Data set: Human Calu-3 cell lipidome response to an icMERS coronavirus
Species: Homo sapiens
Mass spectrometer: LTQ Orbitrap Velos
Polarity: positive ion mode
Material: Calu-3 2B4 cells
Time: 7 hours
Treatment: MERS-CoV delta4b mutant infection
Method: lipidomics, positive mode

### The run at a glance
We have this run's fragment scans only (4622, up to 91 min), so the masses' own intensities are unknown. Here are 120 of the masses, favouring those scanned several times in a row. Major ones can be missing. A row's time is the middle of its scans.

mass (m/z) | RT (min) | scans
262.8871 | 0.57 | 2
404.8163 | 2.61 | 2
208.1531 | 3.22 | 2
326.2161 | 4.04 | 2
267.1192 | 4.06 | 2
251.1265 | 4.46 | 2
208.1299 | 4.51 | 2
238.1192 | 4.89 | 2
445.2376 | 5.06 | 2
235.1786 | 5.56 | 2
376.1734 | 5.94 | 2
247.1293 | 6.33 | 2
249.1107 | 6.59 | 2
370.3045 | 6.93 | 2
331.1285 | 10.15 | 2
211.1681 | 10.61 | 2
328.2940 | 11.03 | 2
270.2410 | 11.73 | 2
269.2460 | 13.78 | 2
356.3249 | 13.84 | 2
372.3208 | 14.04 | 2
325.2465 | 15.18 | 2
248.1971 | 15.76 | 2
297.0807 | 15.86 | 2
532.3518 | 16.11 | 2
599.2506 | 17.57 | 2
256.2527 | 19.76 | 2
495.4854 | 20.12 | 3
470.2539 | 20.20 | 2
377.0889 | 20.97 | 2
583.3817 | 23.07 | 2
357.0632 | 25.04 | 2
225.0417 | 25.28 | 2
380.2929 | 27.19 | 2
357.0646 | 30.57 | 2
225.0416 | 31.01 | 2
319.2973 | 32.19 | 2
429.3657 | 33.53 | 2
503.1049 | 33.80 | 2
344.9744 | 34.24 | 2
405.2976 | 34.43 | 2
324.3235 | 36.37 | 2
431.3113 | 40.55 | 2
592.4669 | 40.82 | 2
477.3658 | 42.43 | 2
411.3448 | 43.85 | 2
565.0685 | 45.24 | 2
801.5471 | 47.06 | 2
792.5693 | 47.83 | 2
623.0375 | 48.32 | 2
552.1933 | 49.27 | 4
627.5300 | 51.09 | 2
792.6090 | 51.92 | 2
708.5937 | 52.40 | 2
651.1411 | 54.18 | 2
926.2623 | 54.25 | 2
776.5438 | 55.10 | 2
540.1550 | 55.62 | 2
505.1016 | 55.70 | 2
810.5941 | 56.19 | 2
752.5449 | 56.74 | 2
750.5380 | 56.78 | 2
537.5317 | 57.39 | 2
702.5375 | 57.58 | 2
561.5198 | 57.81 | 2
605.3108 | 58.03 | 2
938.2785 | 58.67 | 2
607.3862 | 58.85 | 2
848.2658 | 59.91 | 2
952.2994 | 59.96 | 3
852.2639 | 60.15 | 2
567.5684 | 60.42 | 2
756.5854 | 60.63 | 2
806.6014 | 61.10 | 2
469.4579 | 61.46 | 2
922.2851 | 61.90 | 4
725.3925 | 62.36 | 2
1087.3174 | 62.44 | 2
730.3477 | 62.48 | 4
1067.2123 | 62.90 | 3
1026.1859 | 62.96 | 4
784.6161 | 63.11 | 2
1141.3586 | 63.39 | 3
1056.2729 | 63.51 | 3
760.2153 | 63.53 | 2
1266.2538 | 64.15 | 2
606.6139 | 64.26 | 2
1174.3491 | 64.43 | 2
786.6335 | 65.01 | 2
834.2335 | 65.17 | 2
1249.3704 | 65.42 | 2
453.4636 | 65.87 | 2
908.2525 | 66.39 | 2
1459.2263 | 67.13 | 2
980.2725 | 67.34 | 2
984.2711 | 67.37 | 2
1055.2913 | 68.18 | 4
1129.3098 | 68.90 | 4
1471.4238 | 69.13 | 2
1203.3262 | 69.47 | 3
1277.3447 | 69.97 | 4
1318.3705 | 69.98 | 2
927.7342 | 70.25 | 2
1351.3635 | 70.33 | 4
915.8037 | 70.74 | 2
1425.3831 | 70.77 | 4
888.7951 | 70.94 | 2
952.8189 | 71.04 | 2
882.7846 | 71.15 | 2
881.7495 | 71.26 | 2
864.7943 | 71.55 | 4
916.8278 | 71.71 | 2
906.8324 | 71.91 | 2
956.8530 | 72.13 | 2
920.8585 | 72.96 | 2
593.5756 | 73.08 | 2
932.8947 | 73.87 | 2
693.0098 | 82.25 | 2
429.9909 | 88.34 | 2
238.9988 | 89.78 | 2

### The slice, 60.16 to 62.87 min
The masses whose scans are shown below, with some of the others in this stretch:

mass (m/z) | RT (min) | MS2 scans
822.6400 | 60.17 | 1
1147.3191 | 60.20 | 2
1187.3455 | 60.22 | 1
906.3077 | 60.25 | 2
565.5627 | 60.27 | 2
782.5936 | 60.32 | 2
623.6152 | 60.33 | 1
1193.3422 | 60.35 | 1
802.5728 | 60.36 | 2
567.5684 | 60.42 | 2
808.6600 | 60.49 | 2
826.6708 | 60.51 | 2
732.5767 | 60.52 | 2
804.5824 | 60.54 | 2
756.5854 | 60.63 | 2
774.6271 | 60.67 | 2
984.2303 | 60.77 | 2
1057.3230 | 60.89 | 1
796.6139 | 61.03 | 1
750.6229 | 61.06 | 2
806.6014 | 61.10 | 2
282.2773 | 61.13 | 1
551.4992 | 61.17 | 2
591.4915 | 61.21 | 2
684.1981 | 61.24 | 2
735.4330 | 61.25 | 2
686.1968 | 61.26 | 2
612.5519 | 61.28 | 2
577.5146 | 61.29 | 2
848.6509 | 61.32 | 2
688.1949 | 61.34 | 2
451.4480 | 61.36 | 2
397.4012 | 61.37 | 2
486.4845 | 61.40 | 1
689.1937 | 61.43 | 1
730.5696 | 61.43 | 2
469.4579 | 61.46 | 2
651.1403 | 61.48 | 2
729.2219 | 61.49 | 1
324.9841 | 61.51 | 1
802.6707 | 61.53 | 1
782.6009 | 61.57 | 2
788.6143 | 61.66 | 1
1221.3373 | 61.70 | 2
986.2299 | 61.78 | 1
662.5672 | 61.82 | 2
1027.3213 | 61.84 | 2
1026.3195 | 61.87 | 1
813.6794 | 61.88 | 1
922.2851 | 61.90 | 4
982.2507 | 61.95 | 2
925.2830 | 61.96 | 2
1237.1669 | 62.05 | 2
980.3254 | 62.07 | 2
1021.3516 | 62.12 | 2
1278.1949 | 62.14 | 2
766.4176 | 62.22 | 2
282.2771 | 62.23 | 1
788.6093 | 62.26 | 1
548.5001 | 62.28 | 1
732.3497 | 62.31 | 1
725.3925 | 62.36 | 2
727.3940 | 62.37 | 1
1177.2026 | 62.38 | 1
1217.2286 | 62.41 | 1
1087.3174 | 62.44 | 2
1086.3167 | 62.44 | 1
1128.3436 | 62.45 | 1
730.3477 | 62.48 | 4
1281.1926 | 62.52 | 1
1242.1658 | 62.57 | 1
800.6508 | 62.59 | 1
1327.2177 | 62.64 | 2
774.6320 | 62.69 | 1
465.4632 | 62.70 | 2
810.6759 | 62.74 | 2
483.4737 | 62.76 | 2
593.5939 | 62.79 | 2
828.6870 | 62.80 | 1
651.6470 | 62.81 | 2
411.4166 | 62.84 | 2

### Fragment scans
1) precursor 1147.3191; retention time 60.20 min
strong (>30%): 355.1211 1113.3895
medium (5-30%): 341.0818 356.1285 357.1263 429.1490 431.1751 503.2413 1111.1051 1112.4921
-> Best ion formula, uncertain: C54H60NaO26+. Much of the strong signal is not assigned to this ion.

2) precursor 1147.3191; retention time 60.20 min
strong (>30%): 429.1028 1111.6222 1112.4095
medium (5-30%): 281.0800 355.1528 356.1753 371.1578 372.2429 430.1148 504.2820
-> Best ion formula, uncertain: C54H60NaO26+. Much of the strong signal is not assigned to this ion.

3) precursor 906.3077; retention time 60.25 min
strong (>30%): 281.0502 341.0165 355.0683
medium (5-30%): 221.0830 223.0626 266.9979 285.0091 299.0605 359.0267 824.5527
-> No confident formula. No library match.

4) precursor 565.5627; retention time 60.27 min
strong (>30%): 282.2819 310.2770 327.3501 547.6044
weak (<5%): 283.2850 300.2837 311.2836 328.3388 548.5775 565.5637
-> Composition C36H73N2O2+; not identified further. A better scan would help confirm this.

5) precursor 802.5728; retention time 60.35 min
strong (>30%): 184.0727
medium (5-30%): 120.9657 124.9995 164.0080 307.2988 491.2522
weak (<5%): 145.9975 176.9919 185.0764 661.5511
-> The ion is best explained as C47H81NO7P+.
Assigned peaks:
m/z 124.9995 C2H6O4P+
m/z 184.0727 C5H15NO4P+
m/z 307.2988 C21H39O+

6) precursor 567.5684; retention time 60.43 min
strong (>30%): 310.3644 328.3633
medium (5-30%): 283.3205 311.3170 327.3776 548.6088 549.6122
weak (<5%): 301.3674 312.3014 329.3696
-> Best ion formula, uncertain: C36H73N2O2+. The selected precursor is its M+2 isotope peak.

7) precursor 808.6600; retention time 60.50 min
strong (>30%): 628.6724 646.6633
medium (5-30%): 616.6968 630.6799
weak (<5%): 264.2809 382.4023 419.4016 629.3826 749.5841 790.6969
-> Likely formula C48H89NO8 ([M+H]+, ion C48H90NO8+). (p = 0.92). Class: Sphingolipids. A better scan would help confirm this.
Assigned peaks:
m/z 628.6724 C44H86N+

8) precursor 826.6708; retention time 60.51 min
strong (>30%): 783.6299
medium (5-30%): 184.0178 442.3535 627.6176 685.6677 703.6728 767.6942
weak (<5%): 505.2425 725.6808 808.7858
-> Tentatively the lipid HexCer 42:1;O4 (C48H93NO10, [M+H-H2O]+). A better scan would help confirm this. (p = 0.66).
Assigned peaks:
m/z 685.6677 C43H89O5+
m/z 783.6299 C46H87O9+ (C2H5N lost)

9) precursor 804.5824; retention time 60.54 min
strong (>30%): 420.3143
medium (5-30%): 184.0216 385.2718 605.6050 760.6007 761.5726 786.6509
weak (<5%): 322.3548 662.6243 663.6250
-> Best ion formula, uncertain: C47H83NO7P+. (p = 0.85). Class: Glycerophospholipids.
Assigned peaks:
m/z 385.2718 C25H37O3+
m/z 760.6007 C46H83NO5P+ (CO2 lost)

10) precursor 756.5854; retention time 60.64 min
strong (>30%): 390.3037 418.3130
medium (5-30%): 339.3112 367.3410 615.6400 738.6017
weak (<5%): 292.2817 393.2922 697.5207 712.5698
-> Best ion formula, uncertain: C43H83NO7P+. A better scan would help confirm this. (p = 0.72)

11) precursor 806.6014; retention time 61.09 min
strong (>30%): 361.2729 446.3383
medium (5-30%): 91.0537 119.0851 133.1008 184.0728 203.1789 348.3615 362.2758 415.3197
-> Composition C47H85NO7P+; not identified further. (p = 0.97). Class: Glycerophospholipids.
Assigned peaks:
m/z 91.0537 C7H7+
m/z 119.0851 C9H11+
m/z 133.1008 C10H13+
m/z 184.0728 C5H15NO4P+
m/z 203.1789 C15H23+
m/z 348.3615 C24H46N+
m/z 361.2729 C23H37O3+
m/z 415.3197 C27H43O3+
m/z 446.3383 C24H49NO4P+

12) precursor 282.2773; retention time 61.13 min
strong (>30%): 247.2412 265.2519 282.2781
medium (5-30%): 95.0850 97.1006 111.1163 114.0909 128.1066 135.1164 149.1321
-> [M+H]+ of FA 18:1 amide, C18H35NO; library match, given at the level the spectrum supports. Belongs to fatty acid amide.
Assigned peaks:
m/z 95.0850 C7H11+
m/z 97.1006 C7H13+
m/z 111.1163 C8H15+
m/z 114.0909 C6H12NO+
m/z 128.1066 C7H14NO+
m/z 135.1164 C10H15+
m/z 149.1321 C11H17+
m/z 247.2412 C18H31+ (H2O + NH3 lost)
m/z 265.2519 C18H33O+ (NH3 lost)
m/z 282.2781 C18H36NO+ (precursor)

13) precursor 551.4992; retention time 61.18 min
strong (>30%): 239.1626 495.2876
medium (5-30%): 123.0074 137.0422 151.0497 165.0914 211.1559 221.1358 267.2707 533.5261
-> Best ion formula, uncertain: C35H67O4+. A better scan would help confirm this.

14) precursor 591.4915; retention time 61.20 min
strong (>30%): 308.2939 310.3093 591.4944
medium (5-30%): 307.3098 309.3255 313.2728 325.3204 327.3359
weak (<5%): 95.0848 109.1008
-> Best ion formula, uncertain: C35H68NaO5+. Much of the strong signal is not assigned to this ion.

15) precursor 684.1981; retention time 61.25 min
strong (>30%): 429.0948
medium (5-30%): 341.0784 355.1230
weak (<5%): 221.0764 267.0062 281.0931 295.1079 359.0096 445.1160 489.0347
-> Likely siloxane background ion. A better scan would help confirm this. (p = 0.93)

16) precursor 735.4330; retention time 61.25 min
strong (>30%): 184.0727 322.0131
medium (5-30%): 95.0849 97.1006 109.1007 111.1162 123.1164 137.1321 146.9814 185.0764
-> By mass alone: 137.1321 C10H17+, 123.1164 C9H15+, 111.1162 C8H15+, 109.1007 C8H13+, 97.1006 C7H13+, 95.0849 C7H11+. No confident formula. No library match.

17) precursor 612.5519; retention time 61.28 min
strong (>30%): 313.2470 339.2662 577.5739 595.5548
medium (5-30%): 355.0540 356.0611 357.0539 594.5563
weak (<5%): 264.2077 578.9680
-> Best ion formula, uncertain: C37H74NO5+. A better scan would help confirm this. Much of the strong signal is not assigned to this ion.

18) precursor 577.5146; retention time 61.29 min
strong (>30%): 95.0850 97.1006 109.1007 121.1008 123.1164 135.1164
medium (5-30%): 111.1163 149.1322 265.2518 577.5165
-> Composition C37H69O4+; not identified further. (p = 1.00). Class: Glycerolipids.
Assigned peaks:
m/z 95.0850 C7H11+
m/z 97.1006 C7H13+
m/z 109.1007 C8H13+
m/z 111.1163 C8H15+
m/z 121.1008 C9H13+
m/z 123.1164 C9H15+
m/z 135.1164 C10H15+
m/z 149.1322 C11H17+
m/z 265.2518 C18H33O+
m/z 577.5165 C37H69O4+ (precursor)

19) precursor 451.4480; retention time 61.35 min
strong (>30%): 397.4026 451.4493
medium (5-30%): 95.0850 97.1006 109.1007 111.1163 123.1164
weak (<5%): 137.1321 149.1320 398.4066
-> Ranked ion formulas (unconfirmed): C30H59O2+ 0.89. Assuming C30H59O2+: peaks explained: 397.4026 C26H53O2+, 149.1320 C11H17+, 137.1321 C10H17+, 123.1164 C9H15+, 111.1163 C8H15+, 109.1007 C8H13+, 97.1006 C7H13+, 95.0850 C7H11+. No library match.

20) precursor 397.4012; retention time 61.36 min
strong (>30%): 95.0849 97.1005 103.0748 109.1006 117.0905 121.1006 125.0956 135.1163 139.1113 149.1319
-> Best ion formula, uncertain: C26H53O2+. (p = 0.85). Class: Fatty Acyls.
Assigned peaks:
m/z 95.0849 C7H11+
m/z 97.1005 C7H13+
m/z 103.0748 C5H11O2+
m/z 109.1006 C8H13+
m/z 117.0905 C6H13O2+
m/z 121.1006 C9H13+
m/z 125.0956 C8H13O+
m/z 135.1163 C10H15+
m/z 139.1113 C9H15O+
m/z 149.1319 C11H17+

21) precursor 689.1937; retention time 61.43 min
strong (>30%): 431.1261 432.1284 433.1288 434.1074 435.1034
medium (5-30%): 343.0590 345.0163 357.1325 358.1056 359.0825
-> Ranked ion formulas (unconfirmed): C35H33N2O13+ 0.21. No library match.

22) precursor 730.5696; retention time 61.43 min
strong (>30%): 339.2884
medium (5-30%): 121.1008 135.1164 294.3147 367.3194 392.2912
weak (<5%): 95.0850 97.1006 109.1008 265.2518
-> Composition C41H81NO7P+; not identified further. (p = 0.99). Class: Glycerophospholipids.
Assigned peaks:
m/z 95.0850 C7H11+
m/z 109.1008 C8H13+
m/z 121.1008 C9H13+
m/z 135.1164 C10H15+
m/z 294.3147 C20H40N+
m/z 339.2884 C21H39O3+
m/z 367.3194 C23H43O3+
m/z 392.2912 C20H43NO4P+

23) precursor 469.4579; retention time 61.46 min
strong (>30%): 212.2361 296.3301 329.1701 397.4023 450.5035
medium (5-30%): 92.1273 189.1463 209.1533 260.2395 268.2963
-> Best ion formula, uncertain: C30H61O3+. A better scan would help confirm this.

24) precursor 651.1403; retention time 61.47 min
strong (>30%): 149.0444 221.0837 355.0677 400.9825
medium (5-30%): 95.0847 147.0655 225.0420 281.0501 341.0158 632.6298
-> By mass alone: 149.0444 C5H9O5+, 95.0847 C7H11+. No confident formula. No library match.

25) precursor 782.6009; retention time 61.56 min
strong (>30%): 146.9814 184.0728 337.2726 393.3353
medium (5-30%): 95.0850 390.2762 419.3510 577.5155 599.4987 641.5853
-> Best ion formula, uncertain: C45H85NO7P+. (p = 0.88). Class: Glycerophospholipids. A better scan would help confirm this.
Assigned peaks:
m/z 95.0850 C7H11+
m/z 184.0728 C5H15NO4P+
m/z 337.2726 C21H37O3+
m/z 390.2762 C20H41NO4P+
m/z 393.3353 C25H45O3+
m/z 419.3510 C27H47O3+
m/z 577.5155 C37H69O4+
m/z 641.5853 C43H77O3+

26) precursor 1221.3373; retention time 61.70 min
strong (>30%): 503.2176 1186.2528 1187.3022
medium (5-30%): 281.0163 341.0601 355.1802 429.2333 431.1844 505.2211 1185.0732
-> Best ion formula, uncertain: C62H61O26+. (p = 0.53).
Assigned peaks:
m/z 429.2333 C18H37O11+
m/z 431.1844 C27H27O5+
m/z 505.2211 C30H33O7+
m/z 1187.3022 C61H55O25+

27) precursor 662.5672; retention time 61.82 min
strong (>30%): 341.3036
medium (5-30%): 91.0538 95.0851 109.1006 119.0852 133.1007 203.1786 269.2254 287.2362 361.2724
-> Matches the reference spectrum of DG 18:0_20:4: C41H72O5, ion [M+NH4]+. Belongs to diacylglycerol.
Assigned peaks:
m/z 91.0538 C7H7+
m/z 95.0851 C7H11+
m/z 109.1006 C8H13+
m/z 119.0852 C9H11+
m/z 133.1007 C10H13+
m/z 203.1786 C15H23+
m/z 269.2254 C20H29+
m/z 287.2362 C20H31O+
m/z 341.3036 C21H41O3+
m/z 361.2724 C23H37O3+

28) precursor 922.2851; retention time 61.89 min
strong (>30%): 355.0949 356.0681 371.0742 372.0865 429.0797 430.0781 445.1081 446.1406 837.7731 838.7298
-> Likely siloxane background ion. A better scan would help confirm this. (p = 0.93)

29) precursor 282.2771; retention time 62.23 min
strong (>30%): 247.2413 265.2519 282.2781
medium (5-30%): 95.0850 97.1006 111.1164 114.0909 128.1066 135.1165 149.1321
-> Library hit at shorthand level: FA 18:1 amide | C18H35NO | [M+H]+. (fatty acid amide).
Assigned peaks:
m/z 95.0850 C7H11+
m/z 97.1006 C7H13+
m/z 111.1164 C8H15+
m/z 114.0909 C6H12NO+
m/z 128.1066 C7H14NO+
m/z 135.1165 C10H15+
m/z 149.1321 C11H17+
m/z 247.2413 C18H31+ (H2O + NH3 lost)
m/z 265.2519 C18H33O+ (NH3 lost)
m/z 282.2781 C18H36NO+ (precursor)

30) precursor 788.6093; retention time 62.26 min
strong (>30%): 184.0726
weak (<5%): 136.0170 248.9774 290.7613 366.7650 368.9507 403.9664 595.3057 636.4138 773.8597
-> [M+H]+ of PC 36:1, C44H86NO8P (rule-based lipid annotation).
Assigned peaks:
m/z 184.0726 C5H15NO4P+

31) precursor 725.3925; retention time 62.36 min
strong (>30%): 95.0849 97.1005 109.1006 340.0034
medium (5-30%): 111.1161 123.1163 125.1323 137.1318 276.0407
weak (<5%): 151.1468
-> By mass alone: 137.1318 C10H17+, 125.1323 C9H17+, 123.1163 C9H15+, 111.1161 C8H15+, 109.1006 C8H13+, 97.1005 C7H13+, 95.0849 C7H11+. No confident formula. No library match.

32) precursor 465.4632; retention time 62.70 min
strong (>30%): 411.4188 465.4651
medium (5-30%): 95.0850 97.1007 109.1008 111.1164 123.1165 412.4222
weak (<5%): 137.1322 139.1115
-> Best ion formula, uncertain: C31H61O2+. Another ion of the same compound would help confirm this. (p = 0.62).
Assigned peaks:
m/z 95.0850 C7H11+
m/z 97.1007 C7H13+
m/z 109.1008 C8H13+
m/z 111.1164 C8H15+
m/z 123.1165 C9H15+
m/z 137.1322 C10H17+
m/z 139.1115 C9H15O+
m/z 411.4188 C27H55O2+ (C4H6 lost)
m/z 465.4651 C31H61O2+ (precursor)

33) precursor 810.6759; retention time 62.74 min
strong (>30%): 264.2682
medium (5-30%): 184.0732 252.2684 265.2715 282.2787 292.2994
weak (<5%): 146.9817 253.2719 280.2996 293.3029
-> The fragments point to hexosylceramide: HexCer 18:1;O2/24:1, C48H91NO8, [M+H]+.
Assigned peaks:
m/z 252.2684 C17H34N+
m/z 264.2682 C18H34N+
m/z 282.2787 C18H36NO+
m/z 292.2994 C20H38N+

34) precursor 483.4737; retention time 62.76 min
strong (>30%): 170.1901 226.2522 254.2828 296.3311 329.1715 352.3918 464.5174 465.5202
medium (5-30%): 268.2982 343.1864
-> Best ion formula, uncertain: C31H63O3+. A better scan would help confirm this.

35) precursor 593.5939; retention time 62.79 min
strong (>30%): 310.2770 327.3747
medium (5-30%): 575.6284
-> Best ion formula, uncertain: C38H77N2O2+. A better scan would help confirm this.

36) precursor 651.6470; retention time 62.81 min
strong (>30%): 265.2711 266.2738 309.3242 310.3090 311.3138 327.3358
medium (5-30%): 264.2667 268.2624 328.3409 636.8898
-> Likely inorganic or metal-containing ion. A better scan would help confirm this. (p = 0.78)

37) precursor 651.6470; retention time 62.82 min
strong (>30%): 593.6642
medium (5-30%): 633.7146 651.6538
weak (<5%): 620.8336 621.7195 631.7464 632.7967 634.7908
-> Likely inorganic or metal-containing ion. (p = 0.80)

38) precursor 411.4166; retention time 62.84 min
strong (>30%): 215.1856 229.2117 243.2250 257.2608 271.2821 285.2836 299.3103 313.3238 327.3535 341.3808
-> Best ion formula, uncertain: C27H55O2+. A better scan would help confirm this. Much of the strong signal is not assigned to this ion.

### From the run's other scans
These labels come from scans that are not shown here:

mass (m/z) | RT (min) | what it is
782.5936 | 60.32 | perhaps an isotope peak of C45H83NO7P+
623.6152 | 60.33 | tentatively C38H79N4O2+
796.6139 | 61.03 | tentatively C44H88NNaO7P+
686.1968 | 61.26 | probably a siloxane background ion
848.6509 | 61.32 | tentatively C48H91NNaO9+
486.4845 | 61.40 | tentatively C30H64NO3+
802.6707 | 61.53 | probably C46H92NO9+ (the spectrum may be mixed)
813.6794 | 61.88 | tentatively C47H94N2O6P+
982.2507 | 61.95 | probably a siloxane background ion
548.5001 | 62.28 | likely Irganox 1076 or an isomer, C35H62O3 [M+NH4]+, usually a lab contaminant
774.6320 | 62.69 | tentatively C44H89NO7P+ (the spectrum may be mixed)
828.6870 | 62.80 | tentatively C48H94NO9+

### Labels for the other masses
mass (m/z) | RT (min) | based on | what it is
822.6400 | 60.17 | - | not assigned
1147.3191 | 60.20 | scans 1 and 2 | tentatively C54H60NaO26+ (the spectrum may be mixed)
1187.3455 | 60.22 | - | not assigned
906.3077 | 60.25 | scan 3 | not assigned
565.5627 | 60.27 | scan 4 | probably C36H73N2O2+
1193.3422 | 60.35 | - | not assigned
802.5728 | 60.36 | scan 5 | C47H81NO7P+
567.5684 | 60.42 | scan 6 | perhaps an isotope peak of C36H73N2O2+
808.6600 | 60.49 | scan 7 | probably C48H89NO8 [M+H]+
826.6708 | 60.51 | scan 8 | tentatively HexCer 42:1;O4, C48H93NO10 [M+H-H2O]+
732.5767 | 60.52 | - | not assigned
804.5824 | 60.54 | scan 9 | tentatively C47H83NO7P+
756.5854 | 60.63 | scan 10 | tentatively C43H83NO7P+
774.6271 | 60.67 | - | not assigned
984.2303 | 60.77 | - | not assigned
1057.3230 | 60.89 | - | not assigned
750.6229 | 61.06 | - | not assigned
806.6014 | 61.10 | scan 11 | C47H85NO7P+
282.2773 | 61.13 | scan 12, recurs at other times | putatively FA 18:1 amide, C18H35NO [M+H]+, usually a lab contaminant (perhaps background, or a peak's tail)
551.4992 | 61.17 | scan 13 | tentatively C35H67O4+
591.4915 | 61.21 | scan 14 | tentatively C35H68NaO5+ (the spectrum may be mixed)
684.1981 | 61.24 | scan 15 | probably a siloxane background ion
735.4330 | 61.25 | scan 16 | not assigned
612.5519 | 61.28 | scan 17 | tentatively C37H74NO5+ (the spectrum may be mixed)
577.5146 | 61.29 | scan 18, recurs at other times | C37H69O4+ (perhaps background, or a peak's tail)
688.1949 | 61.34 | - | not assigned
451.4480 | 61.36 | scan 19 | not assigned
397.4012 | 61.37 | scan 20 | tentatively C26H53O2+
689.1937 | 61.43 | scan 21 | not assigned
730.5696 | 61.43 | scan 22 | C41H81NO7P+
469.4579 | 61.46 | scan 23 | tentatively C30H61O3+
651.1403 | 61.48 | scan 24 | not assigned
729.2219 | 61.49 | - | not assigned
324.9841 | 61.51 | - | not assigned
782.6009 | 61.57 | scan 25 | tentatively C45H85NO7P+
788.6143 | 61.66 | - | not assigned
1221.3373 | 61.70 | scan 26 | tentatively C62H61O26+
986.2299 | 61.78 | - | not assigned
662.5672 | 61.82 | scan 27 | putatively DG 18:0_20:4, C41H72O5 [M+NH4]+
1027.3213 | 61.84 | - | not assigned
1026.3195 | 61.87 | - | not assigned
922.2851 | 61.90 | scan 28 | probably a siloxane background ion
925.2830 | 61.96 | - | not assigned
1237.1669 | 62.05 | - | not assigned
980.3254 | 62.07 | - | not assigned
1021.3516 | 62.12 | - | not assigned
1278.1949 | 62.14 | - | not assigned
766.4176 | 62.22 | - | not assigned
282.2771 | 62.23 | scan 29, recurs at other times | putatively FA 18:1 amide, C18H35NO [M+H]+, usually a lab contaminant (perhaps background, or a peak's tail)
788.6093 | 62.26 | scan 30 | PC 36:1, C44H86NO8P [M+H]+
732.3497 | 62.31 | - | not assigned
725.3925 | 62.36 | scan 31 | not assigned
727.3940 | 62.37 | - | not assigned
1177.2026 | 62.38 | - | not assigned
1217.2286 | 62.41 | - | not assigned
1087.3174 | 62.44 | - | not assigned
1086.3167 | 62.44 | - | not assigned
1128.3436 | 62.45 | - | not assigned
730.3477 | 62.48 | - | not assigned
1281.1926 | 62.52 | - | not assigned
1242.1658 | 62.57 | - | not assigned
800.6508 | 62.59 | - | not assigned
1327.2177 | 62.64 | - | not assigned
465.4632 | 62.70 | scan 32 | tentatively C31H61O2+
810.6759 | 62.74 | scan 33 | HexCer 18:1;O2/24:1, C48H91NO8 [M+H]+
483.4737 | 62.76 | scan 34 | tentatively C31H63O3+
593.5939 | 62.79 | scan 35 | tentatively C38H77N2O2+
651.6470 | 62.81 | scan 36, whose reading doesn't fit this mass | not assigned
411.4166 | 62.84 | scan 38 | tentatively C27H55O2+ (the spectrum may be mixed)